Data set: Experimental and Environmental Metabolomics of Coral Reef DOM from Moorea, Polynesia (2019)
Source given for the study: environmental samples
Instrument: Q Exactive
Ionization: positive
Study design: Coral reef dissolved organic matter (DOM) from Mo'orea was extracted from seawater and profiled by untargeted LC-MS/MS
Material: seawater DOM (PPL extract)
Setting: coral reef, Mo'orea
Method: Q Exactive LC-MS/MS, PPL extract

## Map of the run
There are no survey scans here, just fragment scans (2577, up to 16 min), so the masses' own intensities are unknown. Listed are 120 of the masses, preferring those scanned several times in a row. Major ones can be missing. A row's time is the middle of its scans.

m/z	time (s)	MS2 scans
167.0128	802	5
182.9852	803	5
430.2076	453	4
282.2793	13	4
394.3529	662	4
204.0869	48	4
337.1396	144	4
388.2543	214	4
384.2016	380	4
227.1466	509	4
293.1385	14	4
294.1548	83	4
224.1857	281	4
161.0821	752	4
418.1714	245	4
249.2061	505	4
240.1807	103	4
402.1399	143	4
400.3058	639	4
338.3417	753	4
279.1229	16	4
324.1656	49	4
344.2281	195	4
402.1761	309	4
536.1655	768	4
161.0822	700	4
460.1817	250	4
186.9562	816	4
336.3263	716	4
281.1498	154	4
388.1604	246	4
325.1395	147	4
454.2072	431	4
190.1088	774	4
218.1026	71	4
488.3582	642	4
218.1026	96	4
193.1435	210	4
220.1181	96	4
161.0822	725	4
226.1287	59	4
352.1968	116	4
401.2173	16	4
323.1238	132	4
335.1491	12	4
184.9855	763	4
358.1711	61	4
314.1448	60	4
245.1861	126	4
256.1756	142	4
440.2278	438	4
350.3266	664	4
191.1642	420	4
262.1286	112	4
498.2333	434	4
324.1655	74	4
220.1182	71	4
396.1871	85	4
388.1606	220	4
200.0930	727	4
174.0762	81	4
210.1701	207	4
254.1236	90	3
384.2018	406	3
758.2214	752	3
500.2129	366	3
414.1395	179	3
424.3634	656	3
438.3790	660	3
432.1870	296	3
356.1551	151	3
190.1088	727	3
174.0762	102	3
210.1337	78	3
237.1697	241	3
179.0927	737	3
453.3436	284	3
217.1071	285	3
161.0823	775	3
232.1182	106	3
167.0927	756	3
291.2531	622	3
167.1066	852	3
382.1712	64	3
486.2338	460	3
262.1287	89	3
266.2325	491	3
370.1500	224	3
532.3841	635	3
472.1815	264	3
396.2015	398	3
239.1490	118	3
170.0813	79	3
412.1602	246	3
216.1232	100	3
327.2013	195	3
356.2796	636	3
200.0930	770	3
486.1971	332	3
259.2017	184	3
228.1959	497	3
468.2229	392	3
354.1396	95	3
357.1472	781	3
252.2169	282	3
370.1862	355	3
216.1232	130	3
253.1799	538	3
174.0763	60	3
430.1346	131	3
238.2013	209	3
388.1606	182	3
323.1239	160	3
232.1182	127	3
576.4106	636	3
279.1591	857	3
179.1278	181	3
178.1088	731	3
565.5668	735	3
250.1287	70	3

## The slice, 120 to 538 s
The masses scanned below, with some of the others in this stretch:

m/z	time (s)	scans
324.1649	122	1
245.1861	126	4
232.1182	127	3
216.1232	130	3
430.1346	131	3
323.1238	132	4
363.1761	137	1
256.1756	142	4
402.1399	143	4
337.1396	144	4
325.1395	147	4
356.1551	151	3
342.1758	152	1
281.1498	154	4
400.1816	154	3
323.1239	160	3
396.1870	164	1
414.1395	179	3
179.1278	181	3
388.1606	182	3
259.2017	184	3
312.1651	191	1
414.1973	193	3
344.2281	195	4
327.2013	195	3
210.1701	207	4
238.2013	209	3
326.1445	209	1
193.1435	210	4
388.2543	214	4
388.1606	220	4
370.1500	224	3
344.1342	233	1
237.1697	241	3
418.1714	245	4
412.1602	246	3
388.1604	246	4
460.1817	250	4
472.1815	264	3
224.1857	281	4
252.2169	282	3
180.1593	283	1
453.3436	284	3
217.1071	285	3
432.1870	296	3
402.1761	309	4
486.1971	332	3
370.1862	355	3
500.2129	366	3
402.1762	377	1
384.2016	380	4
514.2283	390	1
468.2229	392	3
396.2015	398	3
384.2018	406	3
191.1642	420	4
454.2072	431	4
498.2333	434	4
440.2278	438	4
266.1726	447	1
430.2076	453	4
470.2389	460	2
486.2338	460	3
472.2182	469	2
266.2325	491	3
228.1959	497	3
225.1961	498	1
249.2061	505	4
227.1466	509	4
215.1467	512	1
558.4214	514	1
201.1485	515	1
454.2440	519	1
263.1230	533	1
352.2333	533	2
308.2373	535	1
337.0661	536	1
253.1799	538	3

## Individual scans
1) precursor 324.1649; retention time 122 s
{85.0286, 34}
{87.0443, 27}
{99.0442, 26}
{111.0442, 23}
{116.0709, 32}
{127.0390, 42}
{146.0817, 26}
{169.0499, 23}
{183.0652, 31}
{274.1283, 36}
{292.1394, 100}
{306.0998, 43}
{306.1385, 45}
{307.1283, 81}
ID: Ion formula probably C13H26NO8+. Another ion of the same compound would help confirm this.
Peaks:
m/z 85.0286 C4H5O2+
m/z 87.0443 C4H7O2+
m/z 99.0442 C5H7O2+
m/z 111.0442 C6H7O2+
m/z 116.0709 C5H10NO2+
m/z 127.0390 C6H7O3+
m/z 146.0817 C6H12NO3+
m/z 169.0499 C8H9O4+
m/z 274.1283 C12H20NO6+
m/z 292.1394 C12H22NO7+ loss of CH4O

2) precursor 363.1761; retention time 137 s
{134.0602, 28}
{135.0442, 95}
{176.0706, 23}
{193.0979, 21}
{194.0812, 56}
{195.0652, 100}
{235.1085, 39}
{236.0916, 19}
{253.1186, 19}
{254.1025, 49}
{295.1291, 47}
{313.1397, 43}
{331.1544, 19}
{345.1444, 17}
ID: C15H27N2O8+; most likely C15H26N2O8 as [M+H]+. No structure assigned. Class: Organooxygen compounds.
Peaks:
m/z 134.0602 C8H8NO+
m/z 135.0442 C8H7O2+
m/z 176.0706 C10H10NO2+
m/z 193.0979 C10H13N2O2+
m/z 194.0812 C10H12NO3+
m/z 195.0652 C10H11O4+
m/z 235.1085 C12H15N2O3+
m/z 236.0916 C12H14NO4+
m/z 253.1186 C12H17N2O4+
m/z 254.1025 C12H16NO5+
m/z 295.1291 C14H19N2O5+
m/z 313.1397 C14H21N2O6+
Ranked candidates for C15H26N2O8 [M+H]+:
COC(=O)C1(OC)CC(O)C(NC(C)=O)C(C(NC(C)=O)C(C)O)O1 (in silico) 0.14
something else 0.86

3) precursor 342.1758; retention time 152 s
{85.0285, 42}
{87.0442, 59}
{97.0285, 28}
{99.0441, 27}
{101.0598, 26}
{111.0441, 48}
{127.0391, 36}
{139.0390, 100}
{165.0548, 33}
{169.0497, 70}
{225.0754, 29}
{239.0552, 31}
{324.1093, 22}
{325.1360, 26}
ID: C13H28NO9+; most likely C13H24O9 as [M+NH4]+. No structure assigned.
Peaks:
m/z 85.0285 C4H5O2+
m/z 87.0442 C4H7O2+
m/z 97.0285 C5H5O2+
m/z 99.0441 C5H7O2+
m/z 101.0598 C5H9O2+
m/z 111.0441 C6H7O2+
m/z 127.0391 C6H7O3+
m/z 139.0390 C7H7O3+
m/z 165.0548 C9H9O3+
m/z 169.0497 C8H9O4+
m/z 225.0754 C11H13O5+

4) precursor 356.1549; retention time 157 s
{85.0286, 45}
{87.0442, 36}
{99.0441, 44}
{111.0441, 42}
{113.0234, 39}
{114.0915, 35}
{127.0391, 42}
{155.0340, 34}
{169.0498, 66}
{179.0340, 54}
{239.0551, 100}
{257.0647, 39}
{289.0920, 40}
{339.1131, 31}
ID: The ion is C13H26NO10+.
Peaks:
m/z 85.0286 C4H5O2+
m/z 87.0442 C4H7O2+
m/z 99.0441 C5H7O2+
m/z 111.0441 C6H7O2+
m/z 113.0234 C5H5O3+
m/z 127.0391 C6H7O3+
m/z 155.0340 C7H7O4+
m/z 169.0498 C8H9O4+
m/z 179.0340 C9H7O4+
m/z 239.0551 C11H11O6+
m/z 289.0920 C12H17O8+

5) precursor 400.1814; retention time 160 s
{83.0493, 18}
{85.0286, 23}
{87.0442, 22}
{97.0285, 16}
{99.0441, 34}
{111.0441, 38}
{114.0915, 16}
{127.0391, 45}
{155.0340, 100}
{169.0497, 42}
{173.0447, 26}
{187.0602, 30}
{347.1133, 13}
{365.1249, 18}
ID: C15H30NO11+; most likely C15H26O11 as [M+NH4]+. No structure assigned.
Peaks:
m/z 83.0493 C5H7O+
m/z 85.0286 C4H5O2+
m/z 87.0442 C4H7O2+
m/z 97.0285 C5H5O2+
m/z 99.0441 C5H7O2+
m/z 111.0441 C6H7O2+
m/z 127.0391 C6H7O3+
m/z 155.0340 C7H7O4+
m/z 169.0497 C8H9O4+
m/z 173.0447 C7H9O5+
m/z 187.0602 C8H11O5+

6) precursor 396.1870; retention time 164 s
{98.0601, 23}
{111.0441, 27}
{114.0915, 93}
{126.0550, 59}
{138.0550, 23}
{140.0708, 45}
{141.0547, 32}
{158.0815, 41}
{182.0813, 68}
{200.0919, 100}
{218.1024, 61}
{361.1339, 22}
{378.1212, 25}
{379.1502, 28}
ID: C16H30NO10+; most likely C16H29NO10 as [M+H]+. No structure assigned. Class: Organooxygen compounds.
Peaks:
m/z 98.0601 C5H8NO+
m/z 111.0441 C6H7O2+
m/z 114.0915 C6H12NO+
m/z 126.0550 C6H8NO2+
m/z 138.0550 C7H8NO2+
m/z 140.0708 C7H10NO2+
m/z 141.0547 C7H9O3+
m/z 158.0815 C7H12NO3+
m/z 182.0813 C9H12NO3+
m/z 200.0919 C9H14NO4+
m/z 218.1024 C9H16NO5+

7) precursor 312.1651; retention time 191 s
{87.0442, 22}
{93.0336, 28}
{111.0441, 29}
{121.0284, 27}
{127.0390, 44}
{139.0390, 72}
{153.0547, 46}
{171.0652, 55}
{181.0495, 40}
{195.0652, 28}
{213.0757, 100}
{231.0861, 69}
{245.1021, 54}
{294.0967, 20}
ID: C12H26NO8+; most likely C12H22O8 as [M+NH4]+. No structure assigned.
Peaks:
m/z 87.0442 C4H7O2+
m/z 93.0336 C6H5O+
m/z 111.0441 C6H7O2+
m/z 121.0284 C7H5O2+
m/z 127.0390 C6H7O3+
m/z 139.0390 C7H7O3+
m/z 153.0547 C8H9O3+
m/z 171.0652 C8H11O4+
m/z 181.0495 C9H9O4+
m/z 195.0652 C10H11O4+
m/z 213.0757 C10H13O5+
m/z 231.0861 C10H15O6+
m/z 245.1021 C11H17O6+

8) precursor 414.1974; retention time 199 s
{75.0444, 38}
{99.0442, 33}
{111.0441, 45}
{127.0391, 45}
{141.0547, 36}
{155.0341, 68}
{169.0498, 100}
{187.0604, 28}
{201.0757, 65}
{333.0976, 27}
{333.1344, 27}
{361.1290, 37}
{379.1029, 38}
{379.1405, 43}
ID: C16H32NO11+; most likely C16H28O11 as [M+NH4]+. No structure assigned.
Peaks:
m/z 75.0444 C3H7O2+
m/z 99.0442 C5H7O2+
m/z 111.0441 C6H7O2+
m/z 127.0391 C6H7O3+
m/z 141.0547 C7H9O3+
m/z 155.0341 C7H7O4+
m/z 169.0498 C8H9O4+
m/z 187.0604 C8H11O5+
m/z 201.0757 C9H13O5+

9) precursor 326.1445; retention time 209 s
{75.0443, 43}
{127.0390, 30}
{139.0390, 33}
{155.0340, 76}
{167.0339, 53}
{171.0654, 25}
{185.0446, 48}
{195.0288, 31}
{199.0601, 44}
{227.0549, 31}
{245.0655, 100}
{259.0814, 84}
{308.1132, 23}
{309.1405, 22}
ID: C12H24NO9+; most likely C12H20O9 as [M+NH4]+. No structure assigned.
Peaks:
m/z 75.0443 C3H7O2+
m/z 127.0390 C6H7O3+
m/z 139.0390 C7H7O3+
m/z 155.0340 C7H7O4+
m/z 167.0339 C8H7O4+
m/z 171.0654 C8H11O4+
m/z 195.0288 C9H7O5+
m/z 199.0601 C9H11O5+
m/z 227.0549 C10H11O6+
m/z 245.0655 C10H13O7+
m/z 259.0814 C11H15O7+

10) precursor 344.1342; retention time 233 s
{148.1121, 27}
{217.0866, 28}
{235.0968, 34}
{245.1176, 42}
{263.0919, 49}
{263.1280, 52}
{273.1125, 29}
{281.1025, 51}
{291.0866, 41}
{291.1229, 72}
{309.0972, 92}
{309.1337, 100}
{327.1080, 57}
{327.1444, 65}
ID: The ion is C15H22NO8+.
Peaks:
m/z 217.0866 C13H13O3+
m/z 235.0968 C13H15O4+
m/z 263.0919 C14H15O5+
m/z 281.1025 C14H17O6+ loss of CH5NO2
m/z 291.0866 C15H15O6+ loss of 2 H2O + NH3
m/z 309.0972 C15H17O7+ loss of H2O + NH3
m/z 327.1080 C15H19O8+ loss of NH3

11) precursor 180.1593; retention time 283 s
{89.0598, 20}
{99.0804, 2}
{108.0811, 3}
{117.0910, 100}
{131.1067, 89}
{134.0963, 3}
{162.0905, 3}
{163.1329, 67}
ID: C8H22NO3+; most likely C8H18O3 as [M+NH4]+. No structure assigned.
Peaks:
m/z 89.0598 C4H9O2+
m/z 117.0910 C6H13O2+
m/z 131.1067 C7H15O2+
m/z 163.1329 C8H19O3+ loss of NH3

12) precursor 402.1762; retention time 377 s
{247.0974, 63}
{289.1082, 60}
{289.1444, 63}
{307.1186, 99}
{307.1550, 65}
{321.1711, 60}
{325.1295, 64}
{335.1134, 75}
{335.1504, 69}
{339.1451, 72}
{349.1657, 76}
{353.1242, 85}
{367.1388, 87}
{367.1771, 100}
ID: C18H28NO9+; most likely C18H24O9 as [M+NH4]+. No structure assigned.
Peaks:
m/z 289.1444 C17H21O4+
m/z 307.1186 C16H19O6+
m/z 307.1550 C17H23O5+ loss of CH5NO4
m/z 335.1134 C17H19O7+
m/z 353.1242 C17H21O8+
m/z 367.1388 C18H23O8+ loss of H2O + NH3

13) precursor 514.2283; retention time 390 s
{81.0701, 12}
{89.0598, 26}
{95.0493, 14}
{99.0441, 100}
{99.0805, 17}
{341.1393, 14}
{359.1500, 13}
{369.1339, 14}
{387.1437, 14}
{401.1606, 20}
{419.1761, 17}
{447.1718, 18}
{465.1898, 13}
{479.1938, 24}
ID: C24H36NO11+; most likely C24H32O11 as [M+NH4]+. No structure assigned.
Peaks:
m/z 81.0701 C6H9+
m/z 89.0598 C4H9O2+
m/z 95.0493 C6H7O+
m/z 99.0441 C5H7O2+
m/z 99.0805 C6H11O+
m/z 369.1339 C21H21O6+
m/z 387.1437 C21H23O7+
m/z 401.1606 C22H25O7+

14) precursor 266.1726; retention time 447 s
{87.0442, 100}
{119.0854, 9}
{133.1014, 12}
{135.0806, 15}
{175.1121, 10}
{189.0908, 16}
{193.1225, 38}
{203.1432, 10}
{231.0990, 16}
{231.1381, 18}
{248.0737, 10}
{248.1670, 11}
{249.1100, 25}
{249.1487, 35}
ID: The ion is C13H25NNaO3+. Another ion of the same compound would help confirm this.
Peaks:
m/z 87.0442 C4H7O2+
m/z 119.0854 C9H11+
m/z 133.1014 C10H13+
m/z 135.0806 C9H11O+
m/z 175.1121 C12H15O+
m/z 193.1225 C12H17O2+

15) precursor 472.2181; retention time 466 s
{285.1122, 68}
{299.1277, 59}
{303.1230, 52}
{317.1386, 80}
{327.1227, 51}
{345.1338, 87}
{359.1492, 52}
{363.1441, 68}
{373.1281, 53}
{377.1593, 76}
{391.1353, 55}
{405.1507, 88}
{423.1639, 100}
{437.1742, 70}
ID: The ion is C22H34NO10+.
Peaks:
m/z 327.1227 C19H19O5+
m/z 345.1338 C19H21O6+
m/z 359.1492 C20H23O6+
m/z 363.1441 C19H23O7+
m/z 373.1281 C20H21O7+
m/z 377.1593 C20H25O7+
m/z 423.1639 C21H27O9+

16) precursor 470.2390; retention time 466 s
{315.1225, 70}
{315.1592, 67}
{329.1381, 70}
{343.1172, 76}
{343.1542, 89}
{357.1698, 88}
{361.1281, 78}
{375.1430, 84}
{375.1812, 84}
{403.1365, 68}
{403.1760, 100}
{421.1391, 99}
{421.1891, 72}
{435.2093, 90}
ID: The ion is C23H36NO9+.
Peaks:
m/z 343.1542 C20H23O5+
m/z 357.1698 C21H25O5+
m/z 375.1430 C20H23O7+
m/z 375.1812 C21H27O6+
m/z 403.1760 C22H27O7+

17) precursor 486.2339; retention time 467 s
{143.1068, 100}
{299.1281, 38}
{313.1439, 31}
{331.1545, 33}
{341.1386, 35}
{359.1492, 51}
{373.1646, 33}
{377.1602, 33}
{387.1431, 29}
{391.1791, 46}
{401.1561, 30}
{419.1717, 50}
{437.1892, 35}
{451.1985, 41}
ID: C23H36NO10+; most likely C23H32O10 as [M+NH4]+. No structure assigned.
Peaks:
m/z 143.1068 C8H15O2+
m/z 341.1386 C20H21O5+
m/z 359.1492 C20H23O6+
m/z 373.1646 C21H25O6+
m/z 377.1602 C20H25O7+
m/z 387.1431 C21H23O7+

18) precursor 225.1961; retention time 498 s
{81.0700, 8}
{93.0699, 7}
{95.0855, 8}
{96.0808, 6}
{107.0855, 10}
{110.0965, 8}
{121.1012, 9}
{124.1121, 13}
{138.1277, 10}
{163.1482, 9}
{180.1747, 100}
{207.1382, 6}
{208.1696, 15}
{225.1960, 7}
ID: The ion is C13H25N2O+.
Peaks:
m/z 81.0700 C6H9+
m/z 93.0699 C7H9+
m/z 95.0855 C7H11+
m/z 96.0808 C6H10N+
m/z 107.0855 C8H11+
m/z 110.0965 C7H12N+
m/z 121.1012 C9H13+
m/z 124.1121 C8H14N+
m/z 138.1277 C9H16N+ loss of C4H9NO
m/z 163.1482 C12H19+ loss of CH6N2O
m/z 180.1747 C12H22N+ loss of CH3NO
m/z 208.1696 C13H22NO+ loss of NH3
m/z 225.1960 C13H25N2O+ precursor

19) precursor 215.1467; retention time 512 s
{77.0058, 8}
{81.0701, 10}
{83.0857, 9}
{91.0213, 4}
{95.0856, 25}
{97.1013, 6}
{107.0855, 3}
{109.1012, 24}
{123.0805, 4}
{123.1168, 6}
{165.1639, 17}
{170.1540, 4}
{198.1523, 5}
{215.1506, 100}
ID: Formula candidates: C12H23OS+, score 0.82. If right, neutral C12H22OS, [M+H]+. Assuming C12H23OS+: assigned product ions: 165.1639 C12H21+, 123.1168 C9H15+, 123.0805 C8H11O+, 109.1012 C8H13+, 107.0855 C8H11+, 97.1013 C7H13+, 95.0856 C7H11+, 91.0213 C3H7OS+, 83.0857 C6H11+, 81.0701 C6H9+, 77.0058 C2H5OS+.

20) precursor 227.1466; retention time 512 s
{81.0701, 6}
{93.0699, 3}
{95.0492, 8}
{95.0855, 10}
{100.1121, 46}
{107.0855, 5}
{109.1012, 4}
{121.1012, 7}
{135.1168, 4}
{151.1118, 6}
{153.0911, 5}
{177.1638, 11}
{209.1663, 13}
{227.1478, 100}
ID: The ion is C13H23OS+. A better scan would help confirm this.

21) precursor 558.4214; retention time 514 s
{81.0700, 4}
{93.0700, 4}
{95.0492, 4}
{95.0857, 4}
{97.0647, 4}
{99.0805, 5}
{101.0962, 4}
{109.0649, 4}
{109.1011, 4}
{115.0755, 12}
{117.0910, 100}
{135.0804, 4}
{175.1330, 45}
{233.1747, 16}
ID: [M+NH4]+ of C27H56O10; best candidate, uncertain: PPG (9), CC(O)COC(C)COC(C)COC(C)COC(C)COC(C)COC(C)COC(C)COC(C)CO.
Peaks:
m/z 97.0647 C6H9O+
m/z 99.0805 C6H11O+
m/z 109.0649 C7H9O+
m/z 115.0755 C6H11O2+
m/z 117.0910 C6H13O2+
m/z 175.1330 C9H19O3+
m/z 233.1747 C12H25O4+
Ranked candidates for C27H56O10 [M+NH4]+:
PPG (9), CC(O)COC(C)COC(C)COC(C)COC(C)COC(C)COC(C)COC(C)COC(C)CO 0.64
something else 0.36

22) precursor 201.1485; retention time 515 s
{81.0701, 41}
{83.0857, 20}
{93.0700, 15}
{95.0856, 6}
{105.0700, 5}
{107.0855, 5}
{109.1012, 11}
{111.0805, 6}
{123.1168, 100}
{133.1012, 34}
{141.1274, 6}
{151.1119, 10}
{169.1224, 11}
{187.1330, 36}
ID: C11H21O3+; most likely C11H20O3 as [M+H]+. No structure assigned. Class: Fatty Acyls.
Peaks:
m/z 81.0701 C6H9+
m/z 83.0857 C6H11+
m/z 93.0700 C7H9+
m/z 95.0856 C7H11+
m/z 105.0700 C8H9+
m/z 107.0855 C8H11+
m/z 109.1012 C8H13+ loss of C3H8O3
m/z 111.0805 C7H11O+ loss of C4H10O2
m/z 123.1168 C9H15+ loss of C2H6O3
m/z 133.1012 C10H13+
m/z 141.1274 C9H17O+ loss of C2H4O2
m/z 151.1119 C10H15O+
m/z 169.1224 C10H17O2+ loss of CH4O
m/z 187.1330 C10H19O3+ loss of CH2
Ranked candidates for C11H20O3 [M+H]+:
Methyl 9-oxodecanoate, COC(=O)CCCCCCCC(C)=O 0.43
methyl (2S,4S,6R)-2,4,6-trimethyl-7-oxoheptanoate, COC(=O)C(C)CC(C)CC(C)C=O 0.05
something else 0.52

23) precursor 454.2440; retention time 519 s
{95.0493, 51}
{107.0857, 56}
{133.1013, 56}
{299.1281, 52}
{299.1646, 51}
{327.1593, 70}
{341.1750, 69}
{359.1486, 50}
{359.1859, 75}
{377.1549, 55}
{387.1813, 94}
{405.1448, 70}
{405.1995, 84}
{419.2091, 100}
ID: C23H36NO8+; most likely C23H32O8 as [M+NH4]+. No structure assigned.
Peaks:
m/z 95.0493 C6H7O+
m/z 107.0857 C8H11+
m/z 133.1013 C10H13+
m/z 327.1593 C20H23O4+
m/z 341.1750 C21H25O4+
m/z 359.1486 C20H23O6+
m/z 359.1859 C21H27O5+
m/z 387.1813 C22H27O6+

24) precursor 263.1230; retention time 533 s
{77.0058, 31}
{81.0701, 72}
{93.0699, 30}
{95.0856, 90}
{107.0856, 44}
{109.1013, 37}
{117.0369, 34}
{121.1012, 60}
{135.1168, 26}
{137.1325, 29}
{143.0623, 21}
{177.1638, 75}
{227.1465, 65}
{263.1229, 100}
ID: Ion formula probably C13H24ClOS+.
Peaks:
m/z 77.0058 C2H5OS+
m/z 81.0701 C6H9+
m/z 93.0699 C7H9+
m/z 95.0856 C7H11+
m/z 107.0856 C8H11+
m/z 109.1013 C8H13+
m/z 117.0369 C5H9OS+
m/z 121.1012 C9H13+
m/z 135.1168 C10H15+
m/z 137.1325 C10H17+
m/z 143.0623 C8H12Cl+
m/z 177.1638 C13H21+
m/z 227.1465 C13H23OS+ loss of HCl
m/z 263.1229 C13H24ClOS+ precursor

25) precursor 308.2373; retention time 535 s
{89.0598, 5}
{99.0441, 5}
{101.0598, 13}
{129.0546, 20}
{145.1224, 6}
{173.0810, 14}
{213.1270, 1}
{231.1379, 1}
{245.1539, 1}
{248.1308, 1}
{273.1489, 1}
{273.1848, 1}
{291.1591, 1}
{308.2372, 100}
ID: Fragments with one fitting formula: 145.1224 C8H17O2+, 101.0598 C5H9O2+, 99.0441 C5H7O2+, 89.0598 C4H9O2+.

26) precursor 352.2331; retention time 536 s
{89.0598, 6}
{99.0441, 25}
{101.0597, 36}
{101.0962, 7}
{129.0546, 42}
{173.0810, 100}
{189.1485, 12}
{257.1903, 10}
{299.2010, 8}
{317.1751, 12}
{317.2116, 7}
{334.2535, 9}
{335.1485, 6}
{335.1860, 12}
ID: Tentatively 6-[2-[2-(2-butoxyethoxy)ethoxy]ethoxy]-6-oxohexanoic acid, CCCCOCCOCCOCCOC(=O)CCCCC(=O)O or a related isomer (C16H30O7, [M+NH4]+).
Peaks:
m/z 89.0598 C4H9O2+
m/z 99.0441 C5H7O2+
m/z 101.0597 C5H9O2+
m/z 101.0962 C6H13O+
m/z 129.0546 C6H9O3+
m/z 173.0810 C8H13O4+
m/z 189.1485 C10H21O3+
Ranked candidates for C16H30O7 [M+NH4]+:
6-[2-[2-(2-butoxyethoxy)ethoxy]ethoxy]-6-oxohexanoic acid, CCCCOCCOCCOCCOC(=O)CCCCC(=O)O 0.33
something else 0.67

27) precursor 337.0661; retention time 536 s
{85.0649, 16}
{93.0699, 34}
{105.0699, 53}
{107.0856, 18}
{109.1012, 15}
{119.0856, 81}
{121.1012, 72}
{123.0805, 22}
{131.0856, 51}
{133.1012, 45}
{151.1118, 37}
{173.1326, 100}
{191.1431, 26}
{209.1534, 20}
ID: Fragments with one fitting formula: 133.1012 C10H13+, 131.0856 C10H11+, 123.0805 C8H11O+, 121.1012 C9H13+, 119.0856 C9H11+, 109.1012 C8H13+, 107.0856 C8H11+, 105.0699 C8H9+, 93.0699 C7H9+, 85.0649 C5H9O+. Formula candidates: C14H18BrN4O+, score 0.08.

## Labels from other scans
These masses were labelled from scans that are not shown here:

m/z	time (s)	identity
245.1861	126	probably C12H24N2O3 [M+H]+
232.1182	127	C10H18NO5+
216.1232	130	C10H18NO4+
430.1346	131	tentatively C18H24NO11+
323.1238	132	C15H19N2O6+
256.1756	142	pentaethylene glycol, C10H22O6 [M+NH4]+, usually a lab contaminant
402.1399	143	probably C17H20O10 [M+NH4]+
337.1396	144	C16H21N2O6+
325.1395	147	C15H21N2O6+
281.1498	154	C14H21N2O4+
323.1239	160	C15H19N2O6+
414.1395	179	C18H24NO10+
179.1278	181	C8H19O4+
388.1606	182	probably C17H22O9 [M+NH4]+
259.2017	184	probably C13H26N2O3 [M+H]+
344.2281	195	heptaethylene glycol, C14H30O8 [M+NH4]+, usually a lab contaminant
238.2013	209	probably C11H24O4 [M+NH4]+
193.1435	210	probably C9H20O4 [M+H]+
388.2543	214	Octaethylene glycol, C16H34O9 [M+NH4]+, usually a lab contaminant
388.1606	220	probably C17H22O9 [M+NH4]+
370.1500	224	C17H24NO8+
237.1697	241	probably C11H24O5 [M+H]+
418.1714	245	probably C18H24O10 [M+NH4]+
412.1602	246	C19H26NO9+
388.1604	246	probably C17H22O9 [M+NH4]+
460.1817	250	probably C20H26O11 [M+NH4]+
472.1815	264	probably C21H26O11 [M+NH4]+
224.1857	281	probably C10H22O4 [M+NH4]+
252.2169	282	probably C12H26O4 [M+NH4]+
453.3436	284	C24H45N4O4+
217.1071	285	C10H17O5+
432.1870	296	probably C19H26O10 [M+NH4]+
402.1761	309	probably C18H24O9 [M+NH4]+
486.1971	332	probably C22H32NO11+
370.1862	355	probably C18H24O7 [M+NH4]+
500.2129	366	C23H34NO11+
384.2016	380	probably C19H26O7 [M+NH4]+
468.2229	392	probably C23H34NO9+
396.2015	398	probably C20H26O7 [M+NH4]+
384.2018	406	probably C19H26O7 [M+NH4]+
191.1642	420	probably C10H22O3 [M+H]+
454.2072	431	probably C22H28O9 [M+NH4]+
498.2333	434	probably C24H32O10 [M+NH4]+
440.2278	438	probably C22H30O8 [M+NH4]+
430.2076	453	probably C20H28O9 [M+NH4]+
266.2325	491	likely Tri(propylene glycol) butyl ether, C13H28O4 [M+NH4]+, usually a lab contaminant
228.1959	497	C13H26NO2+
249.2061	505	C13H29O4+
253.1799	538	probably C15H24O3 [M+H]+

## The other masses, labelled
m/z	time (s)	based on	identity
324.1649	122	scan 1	tentatively C13H26NO8+
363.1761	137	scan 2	probably C15H26N2O8 [M+H]+
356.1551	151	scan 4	C13H26NO10+
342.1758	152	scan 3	probably C13H24O9 [M+NH4]+
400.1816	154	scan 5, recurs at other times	probably C15H26O11 [M+NH4]+ (perhaps background, or a peak's tail)
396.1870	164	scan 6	probably C16H29NO10 [M+H]+
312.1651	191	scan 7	probably C12H22O8 [M+NH4]+
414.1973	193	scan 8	probably C16H28O11 [M+NH4]+
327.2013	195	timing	probably [M+H]+ of the molecule that gives 344.2281 (heptaethylene glycol), usually a lab contaminant
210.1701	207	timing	probably [M+NH4]+ of the molecule that gives 193.1435 (C9H20O4)
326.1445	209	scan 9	probably C12H20O9 [M+NH4]+
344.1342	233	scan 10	C15H22NO8+
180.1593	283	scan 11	probably C8H18O3 [M+NH4]+
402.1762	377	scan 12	probably C18H24O9 [M+NH4]+
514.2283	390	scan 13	probably C24H32O11 [M+NH4]+
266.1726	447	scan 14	probably C13H25NNaO3+
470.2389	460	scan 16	C23H36NO9+
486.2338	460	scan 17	probably C23H32O10 [M+NH4]+
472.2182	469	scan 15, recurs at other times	C22H34NO10+ (perhaps background, or a peak's tail)
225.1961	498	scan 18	C13H25N2O+
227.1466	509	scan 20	probably C13H23OS+
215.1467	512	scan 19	unknown
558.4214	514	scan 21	tentatively PPG (9), C27H56O10 [M+NH4]+, usually a lab contaminant
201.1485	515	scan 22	probably C11H20O3 [M+H]+
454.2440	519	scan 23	probably C23H32O8 [M+NH4]+
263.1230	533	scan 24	tentatively C13H24ClOS+
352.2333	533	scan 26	tentatively 6-[2-[2-(2-butoxyethoxy)ethoxy]ethoxy]-6-oxohexanoic acid or an isomer, C16H30O7 [M+NH4]+, usually a lab contaminant
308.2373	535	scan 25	unknown
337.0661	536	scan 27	unknown

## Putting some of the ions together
- At 195 s, 2 masses probably come from one molecule, heptaethylene glycol (C14H30O8), usually a lab contaminant: 344.2281 [M+NH4]+ and 327.2013 [M+H]+.
- At 210 s, 2 masses probably come from one molecule, C9H20O4: 193.1435 [M+H]+ and 210.1701 [M+NH4]+.